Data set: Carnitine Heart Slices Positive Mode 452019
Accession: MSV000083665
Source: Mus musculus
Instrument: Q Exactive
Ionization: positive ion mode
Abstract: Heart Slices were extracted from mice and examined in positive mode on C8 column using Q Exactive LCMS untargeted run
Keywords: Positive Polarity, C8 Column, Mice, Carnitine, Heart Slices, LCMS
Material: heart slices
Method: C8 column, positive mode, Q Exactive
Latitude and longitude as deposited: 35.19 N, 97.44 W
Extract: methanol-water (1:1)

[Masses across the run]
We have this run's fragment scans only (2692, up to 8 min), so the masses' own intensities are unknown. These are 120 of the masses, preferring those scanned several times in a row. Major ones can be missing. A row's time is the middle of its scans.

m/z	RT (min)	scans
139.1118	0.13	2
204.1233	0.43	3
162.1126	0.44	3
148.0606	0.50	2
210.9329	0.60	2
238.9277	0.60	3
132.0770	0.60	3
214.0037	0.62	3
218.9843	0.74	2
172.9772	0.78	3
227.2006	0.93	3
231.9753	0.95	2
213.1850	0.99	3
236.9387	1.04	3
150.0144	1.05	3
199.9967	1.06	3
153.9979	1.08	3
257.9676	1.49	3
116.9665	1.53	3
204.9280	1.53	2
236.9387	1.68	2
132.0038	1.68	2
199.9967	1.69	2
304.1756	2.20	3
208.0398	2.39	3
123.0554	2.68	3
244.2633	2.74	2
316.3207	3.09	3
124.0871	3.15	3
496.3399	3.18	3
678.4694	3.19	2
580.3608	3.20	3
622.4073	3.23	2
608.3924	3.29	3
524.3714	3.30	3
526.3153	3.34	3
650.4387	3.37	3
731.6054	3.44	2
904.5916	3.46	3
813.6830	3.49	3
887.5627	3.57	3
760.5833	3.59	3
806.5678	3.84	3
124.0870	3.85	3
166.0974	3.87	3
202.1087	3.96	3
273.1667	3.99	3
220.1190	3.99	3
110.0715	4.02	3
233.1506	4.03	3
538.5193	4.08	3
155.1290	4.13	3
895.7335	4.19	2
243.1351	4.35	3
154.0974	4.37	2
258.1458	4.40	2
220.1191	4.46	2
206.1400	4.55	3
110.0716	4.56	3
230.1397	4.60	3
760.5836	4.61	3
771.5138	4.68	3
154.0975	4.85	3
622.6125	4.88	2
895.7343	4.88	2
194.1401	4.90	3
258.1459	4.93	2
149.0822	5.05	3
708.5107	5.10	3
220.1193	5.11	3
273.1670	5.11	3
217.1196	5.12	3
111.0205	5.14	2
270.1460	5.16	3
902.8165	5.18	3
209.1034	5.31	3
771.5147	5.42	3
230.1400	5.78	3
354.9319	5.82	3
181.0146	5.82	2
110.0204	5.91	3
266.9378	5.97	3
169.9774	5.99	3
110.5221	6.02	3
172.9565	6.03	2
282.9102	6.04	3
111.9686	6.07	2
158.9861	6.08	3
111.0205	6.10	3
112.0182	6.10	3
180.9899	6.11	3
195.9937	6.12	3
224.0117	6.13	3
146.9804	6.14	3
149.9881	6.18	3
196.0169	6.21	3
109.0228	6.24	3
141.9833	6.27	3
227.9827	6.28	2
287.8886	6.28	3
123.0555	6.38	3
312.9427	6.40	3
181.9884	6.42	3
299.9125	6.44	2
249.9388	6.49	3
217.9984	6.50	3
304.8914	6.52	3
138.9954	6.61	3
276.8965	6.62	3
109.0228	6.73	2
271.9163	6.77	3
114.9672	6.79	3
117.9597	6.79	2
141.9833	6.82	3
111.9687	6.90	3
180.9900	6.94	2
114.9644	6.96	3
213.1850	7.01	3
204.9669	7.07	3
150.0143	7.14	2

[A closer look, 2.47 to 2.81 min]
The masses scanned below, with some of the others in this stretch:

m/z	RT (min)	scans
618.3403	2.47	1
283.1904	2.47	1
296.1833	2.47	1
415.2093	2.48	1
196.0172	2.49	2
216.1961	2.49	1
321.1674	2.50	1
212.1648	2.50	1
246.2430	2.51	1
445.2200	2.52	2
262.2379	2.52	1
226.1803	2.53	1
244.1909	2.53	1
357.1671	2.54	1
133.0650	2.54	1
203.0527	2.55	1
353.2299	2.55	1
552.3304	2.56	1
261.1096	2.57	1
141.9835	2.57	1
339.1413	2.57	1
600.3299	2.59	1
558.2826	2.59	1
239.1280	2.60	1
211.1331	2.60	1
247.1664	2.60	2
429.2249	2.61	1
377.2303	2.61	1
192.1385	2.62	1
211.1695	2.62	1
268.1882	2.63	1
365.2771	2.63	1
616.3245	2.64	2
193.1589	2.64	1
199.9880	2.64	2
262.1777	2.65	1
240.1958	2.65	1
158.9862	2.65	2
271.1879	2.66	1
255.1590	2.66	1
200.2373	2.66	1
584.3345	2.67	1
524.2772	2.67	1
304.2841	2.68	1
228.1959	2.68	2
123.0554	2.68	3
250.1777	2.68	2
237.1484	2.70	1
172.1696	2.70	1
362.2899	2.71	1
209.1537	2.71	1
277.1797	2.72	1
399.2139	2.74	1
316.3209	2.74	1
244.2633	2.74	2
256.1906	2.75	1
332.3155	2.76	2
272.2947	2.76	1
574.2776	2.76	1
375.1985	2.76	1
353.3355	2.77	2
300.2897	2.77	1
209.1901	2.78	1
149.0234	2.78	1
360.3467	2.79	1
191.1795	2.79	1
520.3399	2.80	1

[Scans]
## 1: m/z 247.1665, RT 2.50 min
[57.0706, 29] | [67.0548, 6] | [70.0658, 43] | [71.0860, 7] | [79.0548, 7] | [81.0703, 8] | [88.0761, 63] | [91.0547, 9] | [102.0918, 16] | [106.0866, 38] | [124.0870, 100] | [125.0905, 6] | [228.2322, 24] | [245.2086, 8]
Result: Ion formula C12H19N6+; adduct and structure open. Confidence 0.97.
Fragment ions:
57.0706 = C4H9+
67.0548 = C5H7+
70.0658 = C4H8N+
71.0860 = C5H11+
79.0548 = C6H7+
81.0703 = C6H9+
91.0547 = C7H7+
124.0870 = C6H10N3+

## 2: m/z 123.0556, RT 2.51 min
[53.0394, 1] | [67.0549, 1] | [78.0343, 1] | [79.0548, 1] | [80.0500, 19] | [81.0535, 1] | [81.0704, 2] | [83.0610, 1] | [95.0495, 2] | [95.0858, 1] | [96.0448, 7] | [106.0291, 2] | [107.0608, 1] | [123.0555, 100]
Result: [M+H]+ of C6H6N2O. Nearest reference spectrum Nicotinamide, NC(=O)c1cccnc1; the fit is partial, so an isomer is as likely. Could also be Isonicotinamide (NC(=O)c1ccncc1). Compound class: Organoheterocyclic compounds > Pyridines and derivatives.
Fragment ions:
53.0394 = C4H5+ (loss of C2H2N2O)
78.0343 = C5H4N+ (loss of CH3NO)
80.0500 = C5H6N+ (loss of HNCO)
96.0448 = C5H6NO+ (loss of HCN)
106.0291 = C6H4NO+ (loss of NH3)
123.0555 = C6H7N2O+ precursor

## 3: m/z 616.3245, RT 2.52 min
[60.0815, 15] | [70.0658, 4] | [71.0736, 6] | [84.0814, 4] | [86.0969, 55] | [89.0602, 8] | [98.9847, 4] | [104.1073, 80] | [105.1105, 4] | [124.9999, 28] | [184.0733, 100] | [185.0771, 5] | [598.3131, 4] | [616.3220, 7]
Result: Tentatively the lipid LPC 22:6;O3 (C30H50NO10P, [M+H]+). Confidence 0.67.
Fragment ions:
60.0815 = C3H10N+
70.0658 = C4H8N+
86.0969 = C5H12N+
89.0602 = C4H9O2+
98.9847 = H4O4P+
104.1073 = C5H14NO+
124.9999 = C2H6O4P+
184.0733 = C5H15NO4P+
616.3220 = C30H51NO10P+ precursor

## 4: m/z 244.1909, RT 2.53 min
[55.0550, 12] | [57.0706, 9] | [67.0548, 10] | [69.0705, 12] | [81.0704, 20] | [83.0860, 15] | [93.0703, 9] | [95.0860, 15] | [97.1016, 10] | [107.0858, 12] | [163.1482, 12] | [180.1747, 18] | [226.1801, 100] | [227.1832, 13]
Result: Ion C13H26NO3+, likely [M+H]+ of C13H25NO3; structure open. Confidence 0.97. Likely class: Fatty Acyls.
Fragment ions:
55.0550 = C4H7+
57.0706 = C4H9+
67.0548 = C5H7+
69.0705 = C5H9+
81.0704 = C6H9+
83.0860 = C6H11+
93.0703 = C7H9+
95.0860 = C7H11+
97.1016 = C7H13+
107.0858 = C8H11+
163.1482 = C12H19+
180.1747 = C12H22N+ (loss of CH2O2 + H2O)
226.1801 = C13H24NO2+ (loss of H2O)
Possible structures for C13H25NO3 [M+H]+ (probability):
13-amino-13-oxotridecanoic acid, NC(=O)CCCCCCCCCCCC(=O)O (in silico) 0.21
none of these 0.79

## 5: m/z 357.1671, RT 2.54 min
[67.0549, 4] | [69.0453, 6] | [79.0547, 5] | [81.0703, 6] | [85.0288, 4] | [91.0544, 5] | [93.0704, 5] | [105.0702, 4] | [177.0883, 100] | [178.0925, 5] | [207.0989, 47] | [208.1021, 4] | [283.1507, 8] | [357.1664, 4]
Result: Best ion formula, uncertain: C19H26NaO5+. Confidence 0.55.
Fragment ions:
67.0549 = C5H7+
79.0547 = C6H7+
81.0703 = C6H9+
85.0288 = C4H5O2+
91.0544 = C7H7+
93.0704 = C7H9+
105.0702 = C8H9+
177.0883 = C9H14NaO2+
207.0989 = C10H16NaO3+
357.1664 = C19H26NaO5+ precursor

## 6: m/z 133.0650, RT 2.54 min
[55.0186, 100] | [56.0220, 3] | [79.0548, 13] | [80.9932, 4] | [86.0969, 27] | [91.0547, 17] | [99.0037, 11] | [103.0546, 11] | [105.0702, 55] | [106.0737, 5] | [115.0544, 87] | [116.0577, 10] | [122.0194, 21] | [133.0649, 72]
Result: Losses from the precursor: H2O to 115.0544, CO to 105.0702, C2H2O to 91.0547, C6H6 to 55.0186. Fragments with one fitting formula: 115.0544 C9H7+, 105.0702 C8H9+, 103.0546 C8H7+, 91.0547 C7H7+, 86.0969 C5H12N+, 79.0548 C6H7+, 55.0186 C3H3O+. Possible markers: 91.0547 (benzyl or tropylium), 86.0969 (leucine or isoleucine immonium).

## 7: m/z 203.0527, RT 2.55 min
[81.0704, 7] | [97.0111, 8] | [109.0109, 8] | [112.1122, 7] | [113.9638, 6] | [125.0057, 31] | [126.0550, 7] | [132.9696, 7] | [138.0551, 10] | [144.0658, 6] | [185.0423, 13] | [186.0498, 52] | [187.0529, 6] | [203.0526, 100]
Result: Best structure, with high confidence: Diphenylsulfoxide, [O-][S+](c1ccccc1)c1ccccc1 (C12H10OS, [M+H]+). Confidence 0.94.
Fragment ions:
97.0111 = C5H5S+
109.0109 = C6H5S+ (loss of C6H6O)
125.0057 = C6H5OS+ from *[S+]([O-])c1ccccc1
185.0423 = C12H9S+ (loss of H2O)
186.0498 = C12H10S+•
203.0526 = C12H11OS+ precursor
Possible structures for C12H10OS [M+H]+ (probability):
Diphenylsulfoxide, [O-][S+](c1ccccc1)c1ccccc1 0.94
none of these 0.06

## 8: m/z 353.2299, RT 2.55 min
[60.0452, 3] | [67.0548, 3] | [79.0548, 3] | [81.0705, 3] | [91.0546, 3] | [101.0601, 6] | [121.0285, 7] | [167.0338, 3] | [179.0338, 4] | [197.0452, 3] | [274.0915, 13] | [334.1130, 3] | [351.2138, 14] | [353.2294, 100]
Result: Best ion formula, uncertain: C18H34NaO5+. A better scan would help confirm this.

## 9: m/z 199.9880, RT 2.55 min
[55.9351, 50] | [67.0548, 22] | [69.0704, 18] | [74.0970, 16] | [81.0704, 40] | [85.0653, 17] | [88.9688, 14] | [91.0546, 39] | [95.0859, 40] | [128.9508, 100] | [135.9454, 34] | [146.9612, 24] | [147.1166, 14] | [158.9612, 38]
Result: Probably not a sample metabolite as such: iron adduct ion, FeC5H8N2O3+. Confidence 0.97.

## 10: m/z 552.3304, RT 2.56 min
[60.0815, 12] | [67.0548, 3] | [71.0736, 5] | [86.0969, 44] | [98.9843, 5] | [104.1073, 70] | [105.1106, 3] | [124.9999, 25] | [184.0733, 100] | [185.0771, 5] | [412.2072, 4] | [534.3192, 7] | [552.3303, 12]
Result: Tentatively the lipid LPC 18:2;O2 (C26H50NO9P, [M+H]+). Confidence 0.90.
Fragment ions:
60.0815 = C3H10N+
86.0969 = C5H12N+
98.9843 = H4O4P+
104.1073 = C5H14NO+
124.9999 = C2H6O4P+
184.0733 = C5H15NO4P+
534.3192 = C26H49NO8P+ (loss of H2O)
552.3303 = C26H51NO9P+ precursor

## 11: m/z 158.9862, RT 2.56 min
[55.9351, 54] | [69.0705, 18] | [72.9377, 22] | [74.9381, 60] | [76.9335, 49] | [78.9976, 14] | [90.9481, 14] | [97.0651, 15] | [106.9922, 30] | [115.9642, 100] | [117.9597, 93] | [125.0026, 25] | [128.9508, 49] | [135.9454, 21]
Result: Likely inorganic or metal-containing ion. Confidence 0.80.

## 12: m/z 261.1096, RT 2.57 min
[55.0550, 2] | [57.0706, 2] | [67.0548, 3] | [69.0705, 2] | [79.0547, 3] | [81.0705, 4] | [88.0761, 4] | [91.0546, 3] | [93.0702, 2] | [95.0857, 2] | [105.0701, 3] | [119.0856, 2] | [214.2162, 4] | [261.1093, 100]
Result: Fragments with one fitting formula: 119.0856 C9H11+, 105.0701 C8H9+, 95.0857 C7H11+, 93.0702 C7H9+, 91.0546 C7H7+, 88.0761 C4H10NO+, 81.0705 C6H9+, 79.0547 C6H7+, 69.0705 C5H9+, 67.0548 C5H7+, 57.0706 C4H9+, 55.0550 C4H7+. Possible markers: 91.0546 (benzyl or tropylium).

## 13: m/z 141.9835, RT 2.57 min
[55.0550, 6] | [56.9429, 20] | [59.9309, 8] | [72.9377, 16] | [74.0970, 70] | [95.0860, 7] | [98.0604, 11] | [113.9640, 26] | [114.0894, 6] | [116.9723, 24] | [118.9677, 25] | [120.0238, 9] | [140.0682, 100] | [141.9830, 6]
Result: Likely inorganic or metal-containing ion. A better scan would help confirm this. Confidence 0.78.

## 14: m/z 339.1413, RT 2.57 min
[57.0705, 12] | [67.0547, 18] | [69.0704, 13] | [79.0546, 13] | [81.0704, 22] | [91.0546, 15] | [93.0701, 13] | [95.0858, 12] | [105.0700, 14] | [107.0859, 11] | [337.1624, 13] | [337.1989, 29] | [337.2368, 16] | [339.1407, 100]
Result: Fragments with one fitting formula: 107.0859 C8H11+, 105.0700 C8H9+, 95.0858 C7H11+, 93.0701 C7H9+, 91.0546 C7H7+, 81.0704 C6H9+, 79.0546 C6H7+, 69.0704 C5H9+, 67.0547 C5H7+, 57.0705 C4H9+. Possible markers: 91.0546 (benzyl or tropylium).

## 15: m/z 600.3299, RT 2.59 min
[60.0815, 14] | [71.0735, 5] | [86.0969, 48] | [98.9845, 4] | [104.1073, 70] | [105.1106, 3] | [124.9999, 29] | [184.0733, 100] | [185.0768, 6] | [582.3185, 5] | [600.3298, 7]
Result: Ion C30H51NO9P+, likely [M+H]+ of C30H50NO9P; structure open. Confidence 0.74. Likely class: Glycerophospholipids.
Fragment ions:
60.0815 = C3H10N+
86.0969 = C5H12N+
98.9845 = H4O4P+
104.1073 = C5H14NO+
124.9999 = C2H6O4P+
184.0733 = C5H15NO4P+
600.3298 = C30H51NO9P+ precursor

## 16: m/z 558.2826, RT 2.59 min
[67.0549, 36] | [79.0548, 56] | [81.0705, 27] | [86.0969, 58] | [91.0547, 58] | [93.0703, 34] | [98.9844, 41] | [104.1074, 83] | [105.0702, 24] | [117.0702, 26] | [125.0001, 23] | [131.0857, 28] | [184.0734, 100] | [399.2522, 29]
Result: Formula candidates: C27H45NO9P+ 0.76. The first would be C27H44NO9P as [M+H]+. If C27H45NO9P+: fragment formulas: 399.2522 C18H40O7P+, 184.0734 C5H15NO4P+, 131.0857 C10H11+, 125.0001 C2H6O4P+, 117.0702 C9H9+, 105.0702 C8H9+, 104.1074 C5H14NO+, 98.9844 H4O4P+, 93.0703 C7H9+, 91.0547 C7H7+, 86.0969 C5H12N+, 81.0705 C6H9+, 79.0548 C6H7+, 67.0549 C5H7+.

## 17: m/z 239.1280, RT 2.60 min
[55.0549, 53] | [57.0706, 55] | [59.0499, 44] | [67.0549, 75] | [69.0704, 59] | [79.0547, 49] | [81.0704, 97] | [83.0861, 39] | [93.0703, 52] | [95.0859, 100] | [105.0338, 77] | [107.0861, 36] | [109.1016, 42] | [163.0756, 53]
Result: Ion C13H19O4+, likely [M+H]+ of C13H18O4; structure open. Confidence 0.76.
Fragment ions:
55.0549 = C4H7+
57.0706 = C4H9+
59.0499 = C3H7O+
67.0549 = C5H7+
69.0704 = C5H9+
79.0547 = C6H7+
81.0704 = C6H9+
83.0861 = C6H11+
93.0703 = C7H9+
95.0859 = C7H11+
105.0338 = C7H5O+
107.0861 = C8H11+
109.1016 = C8H13+
163.0756 = C10H11O2+ (loss of C3H8O2)

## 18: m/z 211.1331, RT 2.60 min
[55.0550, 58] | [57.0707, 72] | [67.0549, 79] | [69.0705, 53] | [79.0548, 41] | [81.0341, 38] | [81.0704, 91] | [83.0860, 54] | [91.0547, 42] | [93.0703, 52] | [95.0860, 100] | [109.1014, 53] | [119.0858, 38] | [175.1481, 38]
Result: Ion formula C12H19O3+; adduct and structure open. Confidence 1.00.
Fragment ions:
55.0550 = C4H7+
57.0707 = C4H9+
67.0549 = C5H7+
69.0705 = C5H9+
79.0548 = C6H7+
81.0341 = C5H5O+
81.0704 = C6H9+
83.0860 = C6H11+
91.0547 = C7H7+
93.0703 = C7H9+
95.0860 = C7H11+
109.1014 = C8H13+
119.0858 = C9H11+ (loss of C3H8O3)

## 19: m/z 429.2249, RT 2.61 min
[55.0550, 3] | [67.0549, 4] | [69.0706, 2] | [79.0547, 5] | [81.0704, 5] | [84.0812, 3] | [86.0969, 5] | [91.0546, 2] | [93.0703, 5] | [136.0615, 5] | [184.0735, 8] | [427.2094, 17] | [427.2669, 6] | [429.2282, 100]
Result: Fragments with one fitting formula: 93.0703 C7H9+, 91.0546 C7H7+, 86.0969 C5H12N+, 84.0812 C5H10N+, 81.0704 C6H9+, 79.0547 C6H7+, 69.0706 C5H9+, 67.0549 C5H7+, 55.0550 C4H7+. Possible markers: 84.0812 (lysine or pipecolate immonium).

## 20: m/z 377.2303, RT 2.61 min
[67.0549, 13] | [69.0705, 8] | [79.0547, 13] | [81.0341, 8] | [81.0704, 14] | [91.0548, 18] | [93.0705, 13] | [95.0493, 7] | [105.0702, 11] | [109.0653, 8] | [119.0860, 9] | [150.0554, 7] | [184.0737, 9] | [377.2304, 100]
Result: Fragments with one fitting formula: 119.0860 C9H11+, 109.0653 C7H9O+, 105.0702 C8H9+, 95.0493 C6H7O+, 93.0705 C7H9+, 91.0548 C7H7+, 81.0704 C6H9+, 81.0341 C5H5O+, 79.0547 C6H7+, 69.0705 C5H9+, 67.0549 C5H7+. Possible markers: 91.0548 (benzyl or tropylium).

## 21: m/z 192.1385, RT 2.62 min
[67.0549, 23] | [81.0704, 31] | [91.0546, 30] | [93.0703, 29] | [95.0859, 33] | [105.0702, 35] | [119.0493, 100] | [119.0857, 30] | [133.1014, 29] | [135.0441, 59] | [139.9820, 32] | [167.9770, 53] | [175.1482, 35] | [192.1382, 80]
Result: Ion C12H18NO+, likely [M+H]+ of C12H17NO; structure open. A better scan would help confirm this. Confidence 0.79.
Fragment ions:
67.0549 = C5H7+
81.0704 = C6H9+
91.0546 = C7H7+
93.0703 = C7H9+ (loss of C5H9NO)
95.0859 = C7H11+ (loss of C5H7NO)
105.0702 = C8H9+ (loss of C4H9NO)
119.0493 = C8H7O+ (loss of C4H11N)
119.0857 = C9H11+ (loss of C3H7NO)
133.1014 = C10H13+ (loss of C2H5NO)
192.1382 = C12H18NO+ precursor
Possible structures for C12H17NO [M+H]+ (probability):
DEET, CCN(CC)C(=O)c1cccc(C)c1 0.23
none of these 0.77

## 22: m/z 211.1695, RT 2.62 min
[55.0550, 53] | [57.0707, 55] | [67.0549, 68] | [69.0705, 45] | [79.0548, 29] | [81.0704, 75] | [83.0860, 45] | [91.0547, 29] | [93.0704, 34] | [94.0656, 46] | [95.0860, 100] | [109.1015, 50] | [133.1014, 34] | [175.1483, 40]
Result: Probably FA 13:1;O, C13H24O3, as [M+H-H2O]+. Confidence 0.73.
Fragment ions:
55.0550 = C4H7+
57.0707 = C4H9+
67.0549 = C5H7+
69.0705 = C5H9+
79.0548 = C6H7+
81.0704 = C6H9+
83.0860 = C6H11+
91.0547 = C7H7+
93.0704 = C7H9+
95.0860 = C7H11+
109.1015 = C8H13+
133.1014 = C10H13+
175.1483 = C13H19+ (loss of 2 H2O)

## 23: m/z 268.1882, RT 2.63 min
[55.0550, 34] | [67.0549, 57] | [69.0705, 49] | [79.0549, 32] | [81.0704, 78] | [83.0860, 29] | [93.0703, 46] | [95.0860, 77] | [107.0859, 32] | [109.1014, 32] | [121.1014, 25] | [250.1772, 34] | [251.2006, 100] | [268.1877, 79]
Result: Fragments with one fitting formula: 83.0860 C6H11+, 69.0705 C5H9+, 67.0549 C5H7+, 55.0550 C4H7+.

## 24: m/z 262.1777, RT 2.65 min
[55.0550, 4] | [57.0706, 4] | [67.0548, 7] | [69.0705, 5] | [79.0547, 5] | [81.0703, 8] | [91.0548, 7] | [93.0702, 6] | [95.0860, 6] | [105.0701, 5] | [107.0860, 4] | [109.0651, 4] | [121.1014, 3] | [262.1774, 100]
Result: Ion formula C14H25NNaO2+; adduct and structure open. Another ion of the same compound would help confirm this. Confidence 0.97.
Fragment ions:
55.0550 = C4H7+
57.0706 = C4H9+
67.0548 = C5H7+
69.0705 = C5H9+
79.0547 = C6H7+
81.0703 = C6H9+
91.0548 = C7H7+
93.0702 = C7H9+
95.0860 = C7H11+
105.0701 = C8H9+
107.0860 = C8H11+
109.0651 = C7H9O+
121.1014 = C9H13+
262.1774 = C14H25NNaO2+ precursor

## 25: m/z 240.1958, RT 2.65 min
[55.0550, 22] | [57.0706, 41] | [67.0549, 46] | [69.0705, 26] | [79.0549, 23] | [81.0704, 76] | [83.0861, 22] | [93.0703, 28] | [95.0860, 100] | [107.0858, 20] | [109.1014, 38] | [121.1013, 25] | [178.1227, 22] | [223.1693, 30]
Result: Ion formula C14H26NO2+; adduct and structure open. Confidence 1.00.
Fragment ions:
55.0550 = C4H7+
57.0706 = C4H9+
67.0549 = C5H7+
69.0705 = C5H9+
79.0549 = C6H7+
81.0704 = C6H9+
83.0861 = C6H11+
93.0703 = C7H9+
95.0860 = C7H11+
107.0858 = C8H11+
109.1014 = C8H13+
121.1013 = C9H13+
178.1227 = C11H16NO+
223.1693 = C14H23O2+ (loss of NH3)

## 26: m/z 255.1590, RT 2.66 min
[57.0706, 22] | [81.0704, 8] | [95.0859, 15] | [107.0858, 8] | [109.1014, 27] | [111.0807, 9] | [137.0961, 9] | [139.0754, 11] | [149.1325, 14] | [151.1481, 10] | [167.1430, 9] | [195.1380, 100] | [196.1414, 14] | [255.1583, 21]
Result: Ion formula C14H23O4+; adduct and structure open. Confidence 0.99.
Fragment ions:
57.0706 = C4H9+
81.0704 = C6H9+
95.0859 = C7H11+
107.0858 = C8H11+
109.1014 = C8H13+
111.0807 = C7H11O+
137.0961 = C9H13O+
139.0754 = C8H11O2+
149.1325 = C11H17+
151.1481 = C11H19+
167.1430 = C11H19O+ (loss of C3H4O3)
195.1380 = C12H19O2+ (loss of C2H4O2)
255.1583 = C14H23O4+ precursor

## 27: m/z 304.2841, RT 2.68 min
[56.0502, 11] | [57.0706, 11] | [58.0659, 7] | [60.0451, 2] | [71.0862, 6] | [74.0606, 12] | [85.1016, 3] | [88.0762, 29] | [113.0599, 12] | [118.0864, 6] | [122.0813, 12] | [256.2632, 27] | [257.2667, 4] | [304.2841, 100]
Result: Ion formula C17H38NO3+; adduct and structure open. Confidence 0.98. Likely class: Organonitrogen compounds.
Fragment ions:
56.0502 = C3H6N+
57.0706 = C4H9+
58.0659 = C3H8N+
60.0451 = C2H6NO+
71.0862 = C5H11+
74.0606 = C3H8NO+
85.1016 = C6H13+
88.0762 = C4H10NO+
113.0599 = C6H9O2+
118.0864 = C5H12NO2+
122.0813 = C4H12NO3+
304.2841 = C17H38NO3+ precursor
Possible structures for C17H37NO3 [M+H]+ (probability):
N,N-bis(2-hydroxyethyl)tridecan-1-amine oxide, CCCCCCCCCCCCC[N+]([O-])(CCO)CCO 0.55
none of these 0.45

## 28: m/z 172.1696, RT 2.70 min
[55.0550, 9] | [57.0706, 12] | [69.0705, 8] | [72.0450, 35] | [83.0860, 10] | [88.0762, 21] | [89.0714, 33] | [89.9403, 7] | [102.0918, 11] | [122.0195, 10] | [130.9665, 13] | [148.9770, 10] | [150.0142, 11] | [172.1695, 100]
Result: Ion C10H22NO+, likely [M+H]+ of C10H21NO; structure open. Confidence 0.91.
Fragment ions:
55.0550 = C4H7+
57.0706 = C4H9+
69.0705 = C5H9+
72.0450 = C3H6NO+
83.0860 = C6H11+ (loss of C4H11NO)
88.0762 = C4H10NO+ (loss of C6H12)
102.0918 = C5H12NO+ (loss of C5H10)
172.1695 = C10H22NO+ precursor
Possible structures for C10H21NO [M+H]+ (probability):
Decanamide, CCCCCCCCCC(N)=O 0.13
none of these 0.87

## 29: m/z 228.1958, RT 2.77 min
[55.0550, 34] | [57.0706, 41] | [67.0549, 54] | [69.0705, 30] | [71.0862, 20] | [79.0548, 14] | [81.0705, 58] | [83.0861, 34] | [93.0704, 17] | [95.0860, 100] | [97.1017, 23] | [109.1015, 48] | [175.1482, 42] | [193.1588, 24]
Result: Ion formula C13H26NO2+; adduct and structure open. Confidence 1.00. Likely class: Fatty Acyls.
Fragment ions:
55.0550 = C4H7+
57.0706 = C4H9+
67.0549 = C5H7+
69.0705 = C5H9+
71.0862 = C5H11+
79.0548 = C6H7+
81.0705 = C6H9+
83.0861 = C6H11+
93.0704 = C7H9+
95.0860 = C7H11+
97.1017 = C7H13+
109.1015 = C8H13+
175.1482 = C13H19+ (loss of 2 H2O + NH3)
193.1588 = C13H21O+ (loss of H2O + NH3)

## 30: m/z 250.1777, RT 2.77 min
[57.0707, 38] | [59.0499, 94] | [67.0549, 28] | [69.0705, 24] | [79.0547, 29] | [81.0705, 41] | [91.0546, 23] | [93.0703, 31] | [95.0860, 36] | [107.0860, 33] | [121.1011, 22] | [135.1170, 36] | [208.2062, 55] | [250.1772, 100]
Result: Ion formula C13H25NNaO2+; adduct and structure open. Another ion of the same compound would help confirm this. Confidence 0.98.
Fragment ions:
57.0707 = C4H9+
59.0499 = C3H7O+
67.0549 = C5H7+
69.0705 = C5H9+
79.0547 = C6H7+
81.0705 = C6H9+
91.0546 = C7H7+
93.0703 = C7H9+
95.0860 = C7H11+
107.0860 = C8H11+
121.1011 = C9H13+
135.1170 = C10H15+
250.1772 = C13H25NNaO2+ precursor

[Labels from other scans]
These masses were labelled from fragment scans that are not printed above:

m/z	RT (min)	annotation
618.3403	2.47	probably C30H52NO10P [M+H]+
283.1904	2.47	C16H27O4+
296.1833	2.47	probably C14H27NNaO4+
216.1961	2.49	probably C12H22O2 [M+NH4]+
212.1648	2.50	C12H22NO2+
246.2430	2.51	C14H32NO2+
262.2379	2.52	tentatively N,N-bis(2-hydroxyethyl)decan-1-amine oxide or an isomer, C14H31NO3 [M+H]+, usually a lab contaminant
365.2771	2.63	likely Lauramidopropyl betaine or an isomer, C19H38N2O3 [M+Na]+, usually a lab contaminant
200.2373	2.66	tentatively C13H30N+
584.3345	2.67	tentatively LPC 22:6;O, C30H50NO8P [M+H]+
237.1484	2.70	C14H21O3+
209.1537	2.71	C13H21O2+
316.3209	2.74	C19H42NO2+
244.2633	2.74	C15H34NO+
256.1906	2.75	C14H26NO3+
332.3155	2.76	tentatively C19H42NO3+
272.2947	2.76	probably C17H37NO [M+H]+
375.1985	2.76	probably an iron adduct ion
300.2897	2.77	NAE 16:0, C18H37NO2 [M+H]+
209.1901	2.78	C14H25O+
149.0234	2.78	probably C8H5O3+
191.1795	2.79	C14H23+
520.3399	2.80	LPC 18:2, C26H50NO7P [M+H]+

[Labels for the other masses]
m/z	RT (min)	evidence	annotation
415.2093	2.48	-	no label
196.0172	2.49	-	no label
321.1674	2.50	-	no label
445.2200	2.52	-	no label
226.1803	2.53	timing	probably [M+H-H2O]+ of the molecule that gives 244.1909 (C13H25NO3)
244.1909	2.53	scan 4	probably C13H25NO3 [M+H]+
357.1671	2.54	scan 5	tentatively C19H26NaO5+
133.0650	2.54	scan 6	no label
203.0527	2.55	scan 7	Diphenylsulfoxide, C12H10OS [M+H]+, usually a lab contaminant
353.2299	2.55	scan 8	tentatively C18H34NaO5+
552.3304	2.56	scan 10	tentatively LPC 18:2;O2, C26H50NO9P [M+H]+
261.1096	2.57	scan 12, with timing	probably [M+Na]+ of the molecule that gives 239.1280 (C13H18O4)
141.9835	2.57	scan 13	probably an inorganic or metal-containing ion
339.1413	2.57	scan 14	no label
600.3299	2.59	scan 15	probably C30H50NO9P [M+H]+
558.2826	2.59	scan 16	no label
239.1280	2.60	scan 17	probably C13H18O4 [M+H]+
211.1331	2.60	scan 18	C12H19O3+
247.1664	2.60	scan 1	C12H19N6+
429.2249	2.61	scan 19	no label
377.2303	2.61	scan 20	no label
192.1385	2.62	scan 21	probably C12H17NO [M+H]+
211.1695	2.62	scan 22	likely FA 13:1;O, C13H24O3 [M+H-H2O]+
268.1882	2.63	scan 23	no label
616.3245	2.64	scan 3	tentatively LPC 22:6;O3, C30H50NO10P [M+H]+
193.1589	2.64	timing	probably [M+H-2H2O]+ of the molecule that gives 211.1695 (likely FA 13:1;O)
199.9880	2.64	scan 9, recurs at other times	probably an iron adduct ion (perhaps background, or a peak's tail)
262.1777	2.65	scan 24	probably C14H25NNaO2+
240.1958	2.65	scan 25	C14H26NO2+
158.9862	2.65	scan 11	probably an inorganic or metal-containing ion
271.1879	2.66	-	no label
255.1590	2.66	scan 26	C14H23O4+
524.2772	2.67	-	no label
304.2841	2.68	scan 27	C17H38NO3+
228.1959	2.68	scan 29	C13H26NO2+
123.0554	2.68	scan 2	tentatively Nicotinamide or an isomer, C6H6N2O [M+H]+
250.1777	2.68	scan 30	probably C13H25NNaO2+
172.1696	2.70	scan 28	probably C10H21NO [M+H]+
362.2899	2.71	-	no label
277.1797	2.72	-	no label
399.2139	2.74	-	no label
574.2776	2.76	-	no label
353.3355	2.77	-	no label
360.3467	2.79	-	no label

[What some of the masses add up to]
- At 2.53 min, 2 masses probably come from one molecule, C13H25NO3: 244.1909 [M+H]+ and 226.1803 [M+H-H2O]+.
- At 2.60 min, 2 masses probably come from one molecule, C13H18O4: 239.1280 [M+H]+ and 261.1096 [M+Na]+.
- At 2.62 min, 2 masses probably come from one molecule, likely FA 13:1;O (C13H24O3): 211.1695 [M+H-H2O]+ and 193.1589 [M+H-2H2O]+.